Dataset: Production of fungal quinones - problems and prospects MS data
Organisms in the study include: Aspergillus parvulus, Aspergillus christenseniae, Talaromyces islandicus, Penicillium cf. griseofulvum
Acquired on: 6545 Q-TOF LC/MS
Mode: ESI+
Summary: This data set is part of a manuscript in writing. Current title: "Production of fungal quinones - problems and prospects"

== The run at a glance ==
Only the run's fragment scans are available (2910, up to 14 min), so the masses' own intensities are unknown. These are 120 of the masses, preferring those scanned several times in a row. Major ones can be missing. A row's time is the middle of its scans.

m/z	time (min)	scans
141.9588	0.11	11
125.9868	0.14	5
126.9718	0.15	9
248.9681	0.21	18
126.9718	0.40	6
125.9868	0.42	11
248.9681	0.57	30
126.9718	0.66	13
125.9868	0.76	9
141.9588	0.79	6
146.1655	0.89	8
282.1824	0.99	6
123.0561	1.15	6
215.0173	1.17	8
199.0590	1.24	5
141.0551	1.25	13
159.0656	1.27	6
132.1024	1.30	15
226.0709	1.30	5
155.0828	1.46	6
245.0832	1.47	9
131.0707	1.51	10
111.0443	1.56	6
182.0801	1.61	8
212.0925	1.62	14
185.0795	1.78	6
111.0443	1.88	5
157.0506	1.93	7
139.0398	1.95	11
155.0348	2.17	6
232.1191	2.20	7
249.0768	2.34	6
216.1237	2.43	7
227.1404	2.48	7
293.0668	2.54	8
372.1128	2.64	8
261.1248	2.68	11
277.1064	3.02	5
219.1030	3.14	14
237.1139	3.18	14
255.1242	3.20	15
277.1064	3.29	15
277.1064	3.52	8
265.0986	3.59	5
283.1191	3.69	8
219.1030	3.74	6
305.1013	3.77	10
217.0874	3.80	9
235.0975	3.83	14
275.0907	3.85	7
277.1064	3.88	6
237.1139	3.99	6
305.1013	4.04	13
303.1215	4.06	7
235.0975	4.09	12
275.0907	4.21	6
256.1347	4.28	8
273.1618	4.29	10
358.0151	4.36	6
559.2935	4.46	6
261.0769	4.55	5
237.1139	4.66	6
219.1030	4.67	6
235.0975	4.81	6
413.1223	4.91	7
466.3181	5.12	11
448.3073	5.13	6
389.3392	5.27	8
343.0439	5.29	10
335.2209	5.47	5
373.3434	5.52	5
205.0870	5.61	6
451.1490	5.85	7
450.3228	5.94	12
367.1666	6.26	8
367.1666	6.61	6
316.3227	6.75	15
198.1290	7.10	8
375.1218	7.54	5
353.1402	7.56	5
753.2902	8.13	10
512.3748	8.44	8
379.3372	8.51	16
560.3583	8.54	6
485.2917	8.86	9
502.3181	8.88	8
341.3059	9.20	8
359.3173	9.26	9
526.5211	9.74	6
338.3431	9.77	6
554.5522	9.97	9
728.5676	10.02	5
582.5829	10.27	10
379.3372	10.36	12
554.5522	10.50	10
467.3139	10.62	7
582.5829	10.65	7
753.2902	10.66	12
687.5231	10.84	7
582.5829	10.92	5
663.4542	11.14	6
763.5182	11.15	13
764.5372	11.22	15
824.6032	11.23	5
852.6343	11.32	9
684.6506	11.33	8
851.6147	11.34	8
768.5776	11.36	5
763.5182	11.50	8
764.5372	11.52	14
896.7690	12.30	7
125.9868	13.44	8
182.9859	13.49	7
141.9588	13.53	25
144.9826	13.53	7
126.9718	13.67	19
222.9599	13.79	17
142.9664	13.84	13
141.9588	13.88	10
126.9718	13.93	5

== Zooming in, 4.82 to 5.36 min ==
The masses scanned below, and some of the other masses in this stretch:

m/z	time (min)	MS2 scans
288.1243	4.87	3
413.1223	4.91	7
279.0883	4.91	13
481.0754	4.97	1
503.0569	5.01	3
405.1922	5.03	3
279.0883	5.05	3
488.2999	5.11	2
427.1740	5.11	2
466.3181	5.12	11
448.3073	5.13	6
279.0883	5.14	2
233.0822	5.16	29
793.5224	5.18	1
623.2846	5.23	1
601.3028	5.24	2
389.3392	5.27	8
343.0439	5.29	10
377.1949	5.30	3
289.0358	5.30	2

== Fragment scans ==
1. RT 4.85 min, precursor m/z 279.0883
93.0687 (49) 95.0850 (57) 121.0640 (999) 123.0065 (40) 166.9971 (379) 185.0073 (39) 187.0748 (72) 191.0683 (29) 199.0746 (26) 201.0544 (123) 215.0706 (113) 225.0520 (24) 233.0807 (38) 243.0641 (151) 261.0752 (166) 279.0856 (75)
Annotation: C14H15O6+; most likely C14H14O6 as [M+H]+. No structure assigned.
Peak formulas, by exact mass:
- 279.0856 C14H15O6+ (precursor)
- 261.0752 C14H13O5+ (H2O lost)
- 243.0641 C14H11O4+ (2 H2O lost)
- 215.0706 C13H11O3+ (CH2O2 + H2O lost)
- 201.0544 C12H9O3+ (C2H6O3 lost)
- 187.0748 C12H11O2+ (C2H4O4 lost)
- 121.0640 C8H9O+
- 95.0850 C7H11+
- 93.0687 C7H9+
Ranked candidates for C14H14O6 [M+H]+:
- CC=CC=CC=CC(O)=C1C(=O)OC(CC(=O)O)C1=O (in silico), p=12%
- other, p=88%

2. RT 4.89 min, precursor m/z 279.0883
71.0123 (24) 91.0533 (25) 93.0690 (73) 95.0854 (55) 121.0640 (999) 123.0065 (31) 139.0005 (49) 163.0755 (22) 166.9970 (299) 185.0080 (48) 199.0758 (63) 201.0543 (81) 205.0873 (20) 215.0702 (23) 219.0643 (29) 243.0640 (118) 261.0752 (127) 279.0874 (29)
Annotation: C14H15O6+; most likely C14H14O6 as [M+H]+. No structure assigned.
Peak formulas, by exact mass:
- 279.0874 C14H15O6+ (precursor)
- 261.0752 C14H13O5+ (H2O lost)
- 243.0640 C14H11O4+ (2 H2O lost)
- 201.0543 C12H9O3+ (C2H6O3 lost)
- 185.0080 C7H5O6+ (C7H10 lost)
- 121.0640 C8H9O+
- 95.0854 C7H11+
- 93.0690 C7H9+
Ranked candidates for C14H14O6 [M+H]+:
- CC=CC=CC=CC(O)=C1C(=O)OC(CC(=O)O)C1=O (in silico), p=12%
- other, p=88%

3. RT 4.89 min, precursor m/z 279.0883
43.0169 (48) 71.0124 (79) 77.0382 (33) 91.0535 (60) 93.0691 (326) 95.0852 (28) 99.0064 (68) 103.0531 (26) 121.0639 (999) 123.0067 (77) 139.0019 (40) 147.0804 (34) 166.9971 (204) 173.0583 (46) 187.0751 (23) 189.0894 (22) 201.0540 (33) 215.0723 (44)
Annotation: C14H15O6+; most likely C14H14O6 as [M+H]+. No structure assigned.
Peak formulas, by exact mass:
- 173.0583 C11H9O2+
- 121.0639 C8H9O+
- 99.0064 C4H3O3+
- 93.0691 C7H9+
- 91.0535 C7H7+
- 71.0124 C3H3O2+
- 43.0169 C2H3O+

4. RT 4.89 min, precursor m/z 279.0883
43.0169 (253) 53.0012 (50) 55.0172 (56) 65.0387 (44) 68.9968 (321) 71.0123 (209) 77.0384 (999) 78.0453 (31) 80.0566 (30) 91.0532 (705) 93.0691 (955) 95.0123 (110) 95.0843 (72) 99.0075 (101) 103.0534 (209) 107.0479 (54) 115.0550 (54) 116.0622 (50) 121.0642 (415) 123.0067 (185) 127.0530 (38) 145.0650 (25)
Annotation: C14H15O6+; most likely C14H14O6 as [M+H]+. No structure assigned.
Peak formulas, by exact mass:
- 121.0642 C8H9O+
- 107.0479 C7H7O+
- 103.0534 C8H7+
- 99.0075 C4H3O3+
- 95.0843 C7H11+
- 95.0123 C5H3O2+
- 93.0691 C7H9+
- 91.0532 C7H7+
- 77.0384 C6H5+
- 71.0123 C3H3O2+
- 68.9968 C3HO2+
- 65.0387 C5H5+
- 55.0172 C3H3O+
- 53.0012 C3HO+
- 43.0169 C2H3O+

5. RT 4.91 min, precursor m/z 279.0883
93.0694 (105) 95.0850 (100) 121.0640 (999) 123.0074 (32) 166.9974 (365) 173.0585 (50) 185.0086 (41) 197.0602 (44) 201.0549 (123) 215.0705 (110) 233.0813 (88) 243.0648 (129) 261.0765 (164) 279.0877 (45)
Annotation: C14H15O6+; most likely C14H14O6 as [M+H]+. No structure assigned.
Peak formulas, by exact mass:
- 279.0877 C14H15O6+ (precursor)
- 243.0648 C14H11O4+ (2 H2O lost)
- 233.0813 C13H13O4+ (CH2O2 lost)
- 215.0705 C13H11O3+ (CH2O2 + H2O lost)
- 201.0549 C12H9O3+ (C2H6O3 lost)
- 173.0585 C11H9O2+
- 121.0640 C8H9O+
- 95.0850 C7H11+
- 93.0694 C7H9+
Ranked candidates for C14H14O6 [M+H]+:
- CC=CC=CC=CC(O)=C1C(=O)OC(CC(=O)O)C1=O (in silico), p=12%
- other, p=88%

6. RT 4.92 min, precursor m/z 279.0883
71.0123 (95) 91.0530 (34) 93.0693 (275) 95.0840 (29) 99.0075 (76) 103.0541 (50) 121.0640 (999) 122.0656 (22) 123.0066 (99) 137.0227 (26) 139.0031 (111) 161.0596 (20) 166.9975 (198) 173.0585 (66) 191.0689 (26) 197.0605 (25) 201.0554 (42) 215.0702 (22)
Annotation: C14H15O6+; most likely C14H14O6 as [M+H]+. No structure assigned.
Peak formulas, by exact mass:
- 173.0585 C11H9O2+
- 121.0640 C8H9O+
- 103.0541 C8H7+
- 99.0075 C4H3O3+
- 93.0693 C7H9+
- 71.0123 C3H3O2+

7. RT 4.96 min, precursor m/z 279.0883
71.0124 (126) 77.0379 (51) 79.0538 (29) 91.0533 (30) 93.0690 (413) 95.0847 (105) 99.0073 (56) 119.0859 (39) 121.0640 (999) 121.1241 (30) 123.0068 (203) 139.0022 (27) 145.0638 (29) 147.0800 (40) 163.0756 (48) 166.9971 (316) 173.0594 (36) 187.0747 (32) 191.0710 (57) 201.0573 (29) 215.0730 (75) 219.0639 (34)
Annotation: C14H15O6+; most likely C14H14O6 as [M+H]+. No structure assigned.
Peak formulas, by exact mass:
- 163.0756 C10H11O2+
- 147.0800 C10H11O+
- 121.0640 C8H9O+
- 99.0073 C4H3O3+
- 95.0847 C7H11+
- 93.0690 C7H9+
- 77.0379 C6H5+
- 71.0124 C3H3O2+

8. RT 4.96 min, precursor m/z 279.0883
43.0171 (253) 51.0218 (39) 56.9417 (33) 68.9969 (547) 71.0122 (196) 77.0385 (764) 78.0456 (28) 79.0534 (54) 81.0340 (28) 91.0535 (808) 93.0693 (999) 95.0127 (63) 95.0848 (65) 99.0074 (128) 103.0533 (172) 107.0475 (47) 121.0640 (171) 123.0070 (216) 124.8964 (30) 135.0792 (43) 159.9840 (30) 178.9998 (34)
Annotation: C14H15O6+; most likely C14H14O6 as [M+H]+. No structure assigned.
Peak formulas, by exact mass:
- 135.0792 C9H11O+
- 121.0640 C8H9O+
- 103.0533 C8H7+
- 99.0074 C4H3O3+
- 95.0848 C7H11+
- 95.0127 C5H3O2+
- 93.0693 C7H9+
- 91.0535 C7H7+
- 79.0534 C6H7+
- 77.0385 C6H5+
- 71.0122 C3H3O2+
- 68.9969 C3HO2+
- 43.0171 C2H3O+

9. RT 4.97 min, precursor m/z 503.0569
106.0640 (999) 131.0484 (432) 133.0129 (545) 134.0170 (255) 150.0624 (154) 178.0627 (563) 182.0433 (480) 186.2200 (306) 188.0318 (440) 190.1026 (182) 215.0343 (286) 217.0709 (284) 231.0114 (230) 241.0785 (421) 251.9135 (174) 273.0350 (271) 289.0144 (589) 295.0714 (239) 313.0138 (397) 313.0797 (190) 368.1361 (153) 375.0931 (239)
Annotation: Tentative composition C20H20N2NaO8S2+. Another ion of the same compound would help confirm this.
Peak formulas, by exact mass:
- 375.0931 C19H16N2NaO5+
- 251.9135 C4N2O7S2+•
- 182.0433 C8H8NO4+
- 178.0627 C11H9NNa+
- 131.0484 C9H7O+
- 106.0640 C7H8N+

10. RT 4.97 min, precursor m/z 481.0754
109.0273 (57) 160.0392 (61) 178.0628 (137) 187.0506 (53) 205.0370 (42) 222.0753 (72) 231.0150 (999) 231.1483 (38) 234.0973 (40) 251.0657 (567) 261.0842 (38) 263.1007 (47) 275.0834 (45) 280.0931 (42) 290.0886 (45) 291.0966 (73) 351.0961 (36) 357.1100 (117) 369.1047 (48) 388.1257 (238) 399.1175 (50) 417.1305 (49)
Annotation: C20H21N2O8S2+; most likely C20H20N2O8S2 as [M+H]+. No structure assigned.
Peak formulas, by exact mass:
- 399.1175 C20H19N2O7+ (H2OS2 lost)
- 388.1257 C19H20N2O7+•
- 275.0834 C14H15N2O2S+
- 263.1007 C13H15N2O4+
- 222.0753 C11H12NO4+
- 178.0628 C10H10O3+•
- 160.0392 C9H6NO2+
- 109.0273 C6H5O2+
Ranked candidates for C20H20N2O8S2 [M+H]+:
- Gliovirin, COc1ccc(C2SSC34CC56OC5C=CC(O)C6ON3C(=O)C2NC4=O)c(O)c1OC, p=32%
- COc1ccc(C=C2NC(=O)C34CC5(O)C(O)C=CC(SS3)C5ON4C2=O)c(O)c1OC, p=8%
- COc1cc(C2SSC34CC56OC5C=CC(O)C6ON3C(=O)C2N=C4O)cc(O)c1OC, p=6%
- other, p=54%

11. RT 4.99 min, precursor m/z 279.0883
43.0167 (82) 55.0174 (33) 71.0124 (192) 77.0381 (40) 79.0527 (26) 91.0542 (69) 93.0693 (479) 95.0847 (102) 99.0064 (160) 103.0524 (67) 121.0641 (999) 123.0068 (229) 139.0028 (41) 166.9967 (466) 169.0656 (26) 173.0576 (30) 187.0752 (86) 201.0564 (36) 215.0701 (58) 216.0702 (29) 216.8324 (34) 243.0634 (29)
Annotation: C14H15O6+; most likely C14H14O6 as [M+H]+. No structure assigned.
Peak formulas, by exact mass:
- 215.0701 C13H11O3+ (CH2O2 + H2O lost)
- 187.0752 C12H11O2+ (C2H4O4 lost)
- 121.0641 C8H9O+
- 99.0064 C4H3O3+
- 95.0847 C7H11+
- 93.0693 C7H9+
- 91.0542 C7H7+
- 77.0381 C6H5+
- 71.0124 C3H3O2+
- 43.0167 C2H3O+

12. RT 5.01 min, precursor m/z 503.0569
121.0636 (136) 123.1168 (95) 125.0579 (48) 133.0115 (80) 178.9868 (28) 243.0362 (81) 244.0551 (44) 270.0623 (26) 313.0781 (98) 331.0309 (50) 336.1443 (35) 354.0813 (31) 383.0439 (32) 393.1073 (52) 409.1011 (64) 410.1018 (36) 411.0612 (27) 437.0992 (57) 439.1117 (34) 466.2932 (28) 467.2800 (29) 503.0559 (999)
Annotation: Elutes with scan 10, and together they fit one molecule, C20H20N2O8S2, as [M+H]+ there and [M+Na]+ here. That would make the ion C20H20N2NaO8S2+.
Peak formulas, by exact mass:
- 503.0559 C20H20N2NaO8S2+ (precursor)
- 439.1117 C20H20N2NaO8+ (S2 lost)
- 409.1011 C19H18N2NaO7+ (CH2OS2 lost)
- 243.0362 C10H8N2NaO4+
- 125.0579 C5H10NaO2+
- 123.1168 C9H15+
- 121.0636 C8H9O+

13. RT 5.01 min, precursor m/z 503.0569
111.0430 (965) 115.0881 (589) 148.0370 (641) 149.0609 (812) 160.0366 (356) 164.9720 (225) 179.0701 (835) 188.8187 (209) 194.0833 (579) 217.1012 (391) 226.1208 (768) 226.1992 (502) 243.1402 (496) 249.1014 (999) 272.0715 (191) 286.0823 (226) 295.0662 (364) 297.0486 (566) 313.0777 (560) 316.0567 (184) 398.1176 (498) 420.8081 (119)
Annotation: Comes out with scan 10, and the two masses fit one molecule, C20H20N2O8S2, as [M+H]+ there and [M+Na]+ here. The ion is then C20H20N2NaO8S2+.
Peak formulas, by exact mass:
- 316.0567 C17H11NNaO4+
- 286.0823 C17H13NNaO2+
- 272.0715 C13H15NNaO2S+
- 226.1208 C15H16NO+
- 179.0701 C10H11O3+
- 164.9720 C4H2N2NaO2S+
- 160.0366 C7H7NNaO2+
- 111.0430 C6H7O2+

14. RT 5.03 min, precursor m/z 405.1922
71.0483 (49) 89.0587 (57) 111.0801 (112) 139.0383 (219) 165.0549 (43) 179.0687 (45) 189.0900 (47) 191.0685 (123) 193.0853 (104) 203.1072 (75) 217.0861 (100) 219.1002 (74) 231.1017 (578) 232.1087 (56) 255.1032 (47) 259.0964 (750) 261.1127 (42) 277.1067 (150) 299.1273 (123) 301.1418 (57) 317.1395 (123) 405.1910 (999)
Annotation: C22H29O7+; most likely C22H28O7 as [M+H]+. No structure assigned. Likely class: Furofurans.
Peak formulas, by exact mass:
- 405.1910 C22H29O7+ (precursor)
- 301.1418 C18H21O4+
- 299.1273 C18H19O4+
- 277.1067 C15H17O5+
- 261.1127 C15H17O4+
- 259.0964 C15H15O4+
- 231.1017 C14H15O3+
- 219.1002 C13H15O3+
- 217.0861 C13H13O3+
- 193.0853 C11H13O3+
- 189.0900 C12H13O2+
- 179.0687 C10H11O3+
- 165.0549 C9H9O3+
- 139.0383 C7H7O3+
- 111.0801 C7H11O+
- 89.0587 C4H9O2+
- 71.0483 C4H7O+
Ranked candidates for C22H28O7 [M+H]+:
- Asteltoxin C, COc1cc(=O)oc(C=CC=CC=CC2OC3OC(C)C(C)(O)C3(C)C2O)c1C, p=12%
- other, p=88%

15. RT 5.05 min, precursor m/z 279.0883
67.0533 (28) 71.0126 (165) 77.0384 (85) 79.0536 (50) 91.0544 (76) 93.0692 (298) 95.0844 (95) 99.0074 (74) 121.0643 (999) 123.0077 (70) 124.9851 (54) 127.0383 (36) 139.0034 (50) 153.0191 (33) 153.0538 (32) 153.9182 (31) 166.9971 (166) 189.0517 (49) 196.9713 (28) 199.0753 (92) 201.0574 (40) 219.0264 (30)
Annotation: C14H15O6+; most likely C14H14O6 as [M+H]+. No structure assigned.
Peak formulas, by exact mass:
- 199.0753 C13H11O2+ (CH4O4 lost)
- 121.0643 C8H9O+
- 99.0074 C4H3O3+
- 95.0844 C7H11+
- 93.0692 C7H9+
- 91.0544 C7H7+
- 79.0536 C6H7+
- 77.0384 C6H5+
- 71.0126 C3H3O2+

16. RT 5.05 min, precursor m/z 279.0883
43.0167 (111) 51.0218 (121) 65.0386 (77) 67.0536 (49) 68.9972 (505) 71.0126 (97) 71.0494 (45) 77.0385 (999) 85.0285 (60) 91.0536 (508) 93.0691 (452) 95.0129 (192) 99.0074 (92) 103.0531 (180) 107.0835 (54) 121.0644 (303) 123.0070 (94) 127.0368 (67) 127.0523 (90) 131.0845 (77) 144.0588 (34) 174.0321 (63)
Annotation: C14H15O6+; most likely C14H14O6 as [M+H]+. No structure assigned.
Peak formulas, by exact mass:
- 131.0845 C10H11+
- 121.0644 C8H9O+
- 103.0531 C8H7+
- 99.0074 C4H3O3+
- 95.0129 C5H3O2+
- 93.0691 C7H9+
- 91.0536 C7H7+
- 85.0285 C4H5O2+
- 77.0385 C6H5+
- 71.0494 C4H7O+
- 71.0126 C3H3O2+
- 68.9972 C3HO2+
- 67.0536 C5H7+
- 65.0386 C5H5+
- 43.0167 C2H3O+

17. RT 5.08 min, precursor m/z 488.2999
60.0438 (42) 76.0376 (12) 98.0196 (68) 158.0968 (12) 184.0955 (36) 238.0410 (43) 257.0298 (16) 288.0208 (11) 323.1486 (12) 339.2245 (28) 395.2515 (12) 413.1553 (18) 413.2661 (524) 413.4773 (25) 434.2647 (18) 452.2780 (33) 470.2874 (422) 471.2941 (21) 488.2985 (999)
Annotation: glycocholic acid, C26H43NO6, [M+Na]+, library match (level 2). SMILES CC(CCC(=O)NCC(=O)O)C1CCC2C3C(O)CC4CC(O)CCC4(C)C3CC(O)C12C.
Peak formulas, by exact mass:
- 488.2985 C26H43NNaO6+ (precursor)
- 470.2874 C26H41NNaO5+ (H2O lost)

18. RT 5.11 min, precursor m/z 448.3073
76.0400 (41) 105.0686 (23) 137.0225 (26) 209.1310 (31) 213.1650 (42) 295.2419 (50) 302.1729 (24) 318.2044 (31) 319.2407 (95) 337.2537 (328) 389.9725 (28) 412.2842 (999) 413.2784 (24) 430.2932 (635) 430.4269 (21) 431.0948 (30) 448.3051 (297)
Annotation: Ion formula C26H42NO5+; adduct and structure open.
Peak formulas, by exact mass:
- 448.3051 C26H42NO5+ (precursor)
- 430.2932 C26H40NO4+ (H2O lost)
- 412.2842 C26H38NO3+ (2 H2O lost)
- 319.2407 C24H31+
- 295.2419 C22H31+
- 76.0400 C2H6NO2+

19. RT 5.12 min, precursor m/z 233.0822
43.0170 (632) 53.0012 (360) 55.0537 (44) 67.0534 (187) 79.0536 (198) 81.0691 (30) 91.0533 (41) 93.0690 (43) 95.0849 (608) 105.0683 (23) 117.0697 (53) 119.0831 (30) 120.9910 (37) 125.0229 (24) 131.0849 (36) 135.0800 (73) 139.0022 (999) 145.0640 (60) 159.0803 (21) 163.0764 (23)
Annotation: Tentative composition C13H13O4+.
Peak formulas, by exact mass:
- 145.0640 C10H9O+ (C3H4O3 lost)
- 135.0800 C9H11O+ (C4H2O3 lost)
- 117.0697 C9H9+
- 93.0690 C7H9+
- 91.0533 C7H7+
- 79.0536 C6H7+
- 67.0534 C5H7+
- 55.0537 C4H7+
- 53.0012 C3HO+
- 43.0170 C2H3O+

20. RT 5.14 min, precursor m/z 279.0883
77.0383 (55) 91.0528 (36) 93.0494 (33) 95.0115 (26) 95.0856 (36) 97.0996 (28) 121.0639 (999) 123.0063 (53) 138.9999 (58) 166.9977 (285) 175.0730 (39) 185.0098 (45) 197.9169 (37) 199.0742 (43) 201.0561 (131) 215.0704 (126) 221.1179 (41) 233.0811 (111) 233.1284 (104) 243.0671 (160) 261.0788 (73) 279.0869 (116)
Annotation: C14H15O6+; most likely C14H14O6 as [M+H]+. No structure assigned. A better scan would help confirm this.
Peak formulas, by exact mass:
- 279.0869 C14H15O6+ (precursor)
- 233.0811 C13H13O4+ (CH2O2 lost)
- 215.0704 C13H11O3+ (CH2O2 + H2O lost)
- 199.0742 C13H11O2+ (CH4O4 lost)
- 121.0639 C8H9O+
- 77.0383 C6H5+

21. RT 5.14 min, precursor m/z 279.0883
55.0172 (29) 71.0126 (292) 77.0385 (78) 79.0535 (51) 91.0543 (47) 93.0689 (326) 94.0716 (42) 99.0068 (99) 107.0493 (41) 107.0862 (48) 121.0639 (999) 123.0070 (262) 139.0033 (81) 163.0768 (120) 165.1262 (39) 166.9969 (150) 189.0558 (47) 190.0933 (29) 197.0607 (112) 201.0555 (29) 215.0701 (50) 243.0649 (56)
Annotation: C14H15O6+; most likely C14H14O6 as [M+H]+. No structure assigned.
Peak formulas, by exact mass:
- 243.0649 C14H11O4+ (2 H2O lost)
- 215.0701 C13H11O3+ (CH2O2 + H2O lost)
- 121.0639 C8H9O+
- 107.0493 C7H7O+
- 99.0068 C4H3O3+
- 93.0689 C7H9+
- 91.0543 C7H7+
- 79.0535 C6H7+
- 77.0385 C6H5+
- 71.0126 C3H3O2+

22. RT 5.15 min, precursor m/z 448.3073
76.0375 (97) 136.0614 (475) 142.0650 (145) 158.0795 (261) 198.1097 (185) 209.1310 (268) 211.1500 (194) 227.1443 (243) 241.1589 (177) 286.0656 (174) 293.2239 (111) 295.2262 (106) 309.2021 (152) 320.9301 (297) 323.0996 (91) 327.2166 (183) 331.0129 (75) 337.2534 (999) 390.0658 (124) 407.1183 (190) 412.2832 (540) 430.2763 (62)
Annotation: C26H42NO5+; most likely C26H41NO5 as [M+H]+. No structure assigned.

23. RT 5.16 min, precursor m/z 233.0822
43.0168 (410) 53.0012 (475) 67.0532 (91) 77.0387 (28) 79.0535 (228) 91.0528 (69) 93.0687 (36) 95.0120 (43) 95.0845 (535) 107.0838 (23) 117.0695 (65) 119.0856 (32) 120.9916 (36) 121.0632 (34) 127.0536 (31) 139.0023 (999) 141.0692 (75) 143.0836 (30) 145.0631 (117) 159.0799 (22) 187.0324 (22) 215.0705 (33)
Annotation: Tentative composition C13H13O4+.
Peak formulas, by exact mass:
- 141.0692 C11H9+ (C2H4O4 lost)
- 117.0695 C9H9+
- 95.0120 C5H3O2+
- 79.0535 C6H7+
- 67.0532 C5H7+
- 53.0012 C3HO+
- 43.0168 C2H3O+

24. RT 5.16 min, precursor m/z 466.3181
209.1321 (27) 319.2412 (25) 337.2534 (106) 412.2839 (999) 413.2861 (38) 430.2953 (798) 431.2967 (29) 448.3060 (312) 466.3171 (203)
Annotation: Appears at about the same time as scan 17, and the two masses fit one molecule, C26H43NO6, as [M+Na]+ there and [M+H]+ here. [M+H]+, C26H43NO6, CC(CCC(=O)NCC(=O)O)C1CCC2C3C(O)CC4CC(O)CCC4(C)C3CC(O)C12C, glycocholic acid [level 2]. Compound class: Lipids and lipid-like molecules > Steroids and steroid derivatives.
Peak formulas, by exact mass:
- 466.3171 C26H44NO6+ (precursor)
- 448.3060 C26H42NO5+ (H2O lost)
- 430.2953 C26H40NO4+ (2 H2O lost)
- 412.2839 C26H38NO3+ (3 H2O lost)
- 337.2534 C24H33O+
- 319.2412 C24H31+

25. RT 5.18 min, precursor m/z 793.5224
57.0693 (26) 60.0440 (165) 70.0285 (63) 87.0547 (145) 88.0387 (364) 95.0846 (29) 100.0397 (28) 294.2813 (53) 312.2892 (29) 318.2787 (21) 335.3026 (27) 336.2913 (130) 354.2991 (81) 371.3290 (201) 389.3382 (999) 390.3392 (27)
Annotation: Low-mass fragments fit 88.0387 C3H6NO2+, 87.0547 C3H7N2O+, 70.0285 C3H4NO+, 60.0440 C2H6NO+. Formula: undetermined. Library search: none.

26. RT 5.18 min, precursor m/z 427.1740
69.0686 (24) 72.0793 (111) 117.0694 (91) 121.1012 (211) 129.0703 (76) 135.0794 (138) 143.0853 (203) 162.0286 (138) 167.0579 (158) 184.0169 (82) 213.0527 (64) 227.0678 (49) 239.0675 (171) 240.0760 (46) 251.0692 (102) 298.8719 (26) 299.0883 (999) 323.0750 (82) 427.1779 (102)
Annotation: Appears at about the same time as scan 14, and the two masses fit one molecule, C22H28O7, as [M+H]+ there and [M+Na]+ here. Tentatively Asteltoxin C, COc1cc(=O)oc(C=CC=CC=CC2OC3OC(C)C(C)(O)C3(C)C2O)c1C or a related isomer (C22H28O7, [M+Na]+).
Peak formulas, by exact mass:
- 299.0883 C15H16NaO5+
- 239.0675 C13H12NaO3+
- 227.0678 C12H12NaO3+
- 162.0286 C7H7NaO3+•
- 143.0853 C11H11+
- 135.0794 C9H11O+
- 129.0703 C10H9+
- 121.1012 C9H13+
- 117.0694 C9H9+
Ranked candidates for C22H28O7 [M+Na]+:
- Asteltoxin C, COc1cc(=O)oc(C=CC=CC=CC2OC3OC(C)C(C)(O)C3(C)C2O)c1C, p=44%
- other, p=56%

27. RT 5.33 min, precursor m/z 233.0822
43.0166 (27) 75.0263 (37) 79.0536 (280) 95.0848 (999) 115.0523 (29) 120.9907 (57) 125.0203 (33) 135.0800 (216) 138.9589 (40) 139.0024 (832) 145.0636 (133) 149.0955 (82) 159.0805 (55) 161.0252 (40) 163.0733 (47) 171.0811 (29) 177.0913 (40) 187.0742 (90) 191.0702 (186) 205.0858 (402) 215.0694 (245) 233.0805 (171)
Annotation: C13H13O4+; most likely C13H12O4 as [M+H]+. No structure assigned.
Peak formulas, by exact mass:
- 233.0805 C13H13O4+ (precursor)
- 215.0694 C13H11O3+ (H2O lost)
- 205.0858 C12H13O3+ (CO lost)
- 191.0702 C11H11O3+ (C2H2O lost)
- 187.0742 C12H11O2+ (CH2O2 lost)
- 159.0805 C11H11O+ (C2H2O3 lost)
- 149.0955 C10H13O+ (C3O3 lost)
- 145.0636 C10H9O+ (C3H4O3 lost)
- 135.0800 C9H11O+ (C4H2O3 lost)
- 79.0536 C6H7+

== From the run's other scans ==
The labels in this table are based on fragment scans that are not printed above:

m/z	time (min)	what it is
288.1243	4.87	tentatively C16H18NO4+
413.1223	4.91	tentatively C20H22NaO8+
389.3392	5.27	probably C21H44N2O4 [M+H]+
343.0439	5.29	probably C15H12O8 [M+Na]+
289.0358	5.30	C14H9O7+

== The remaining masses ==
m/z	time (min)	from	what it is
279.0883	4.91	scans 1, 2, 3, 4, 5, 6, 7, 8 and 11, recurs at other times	probably C14H14O6 [M+H]+ (perhaps background, or a peak's tail)
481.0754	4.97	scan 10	probably C20H20N2O8S2 [M+H]+
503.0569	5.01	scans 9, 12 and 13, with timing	probably [M+Na]+ of the molecule that gives 481.0754 (C20H20N2O8S2)
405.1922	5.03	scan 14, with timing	probably [M+H]+ of the molecule that gives 427.1740 (tentatively Asteltoxin C or an isomer)
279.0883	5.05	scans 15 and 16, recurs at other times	probably C14H14O6 [M+H]+ (perhaps background, or a peak's tail)
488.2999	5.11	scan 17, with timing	probably [M+Na]+ of the molecule that gives 466.3181 (putatively glycocholic acid)
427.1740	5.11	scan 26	tentatively Asteltoxin C or an isomer, C22H28O7 [M+Na]+
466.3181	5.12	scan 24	putatively glycocholic acid, C26H43NO6 [M+H]+
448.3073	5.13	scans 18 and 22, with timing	probably [M+H-H2O]+ of the molecule that gives 466.3181 (putatively glycocholic acid)
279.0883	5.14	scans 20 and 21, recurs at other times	probably C14H14O6 [M+H]+ (perhaps background, or a peak's tail)
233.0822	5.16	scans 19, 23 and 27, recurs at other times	probably C13H12O4 [M+H]+ (perhaps background, or a peak's tail)
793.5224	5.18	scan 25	unlabelled
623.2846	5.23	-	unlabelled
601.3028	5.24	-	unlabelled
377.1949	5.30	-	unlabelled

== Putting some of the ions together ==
- At 4.97 min, 2 masses probably come from one molecule, C20H20N2O8S2: 481.0754 [M+H]+ and 503.0569 [M+Na]+.
- At 5.11 min, 2 masses probably come from one molecule, tentatively Asteltoxin C or an isomer (C22H28O7): 427.1740 [M+Na]+ and 405.1922 [M+H]+.
- At 5.12 min, 3 masses probably come from one molecule, putatively glycocholic acid (C26H43NO6): 466.3181 [M+H]+, 488.2999 [M+Na]+ and 448.3073 [M+H-H2O]+.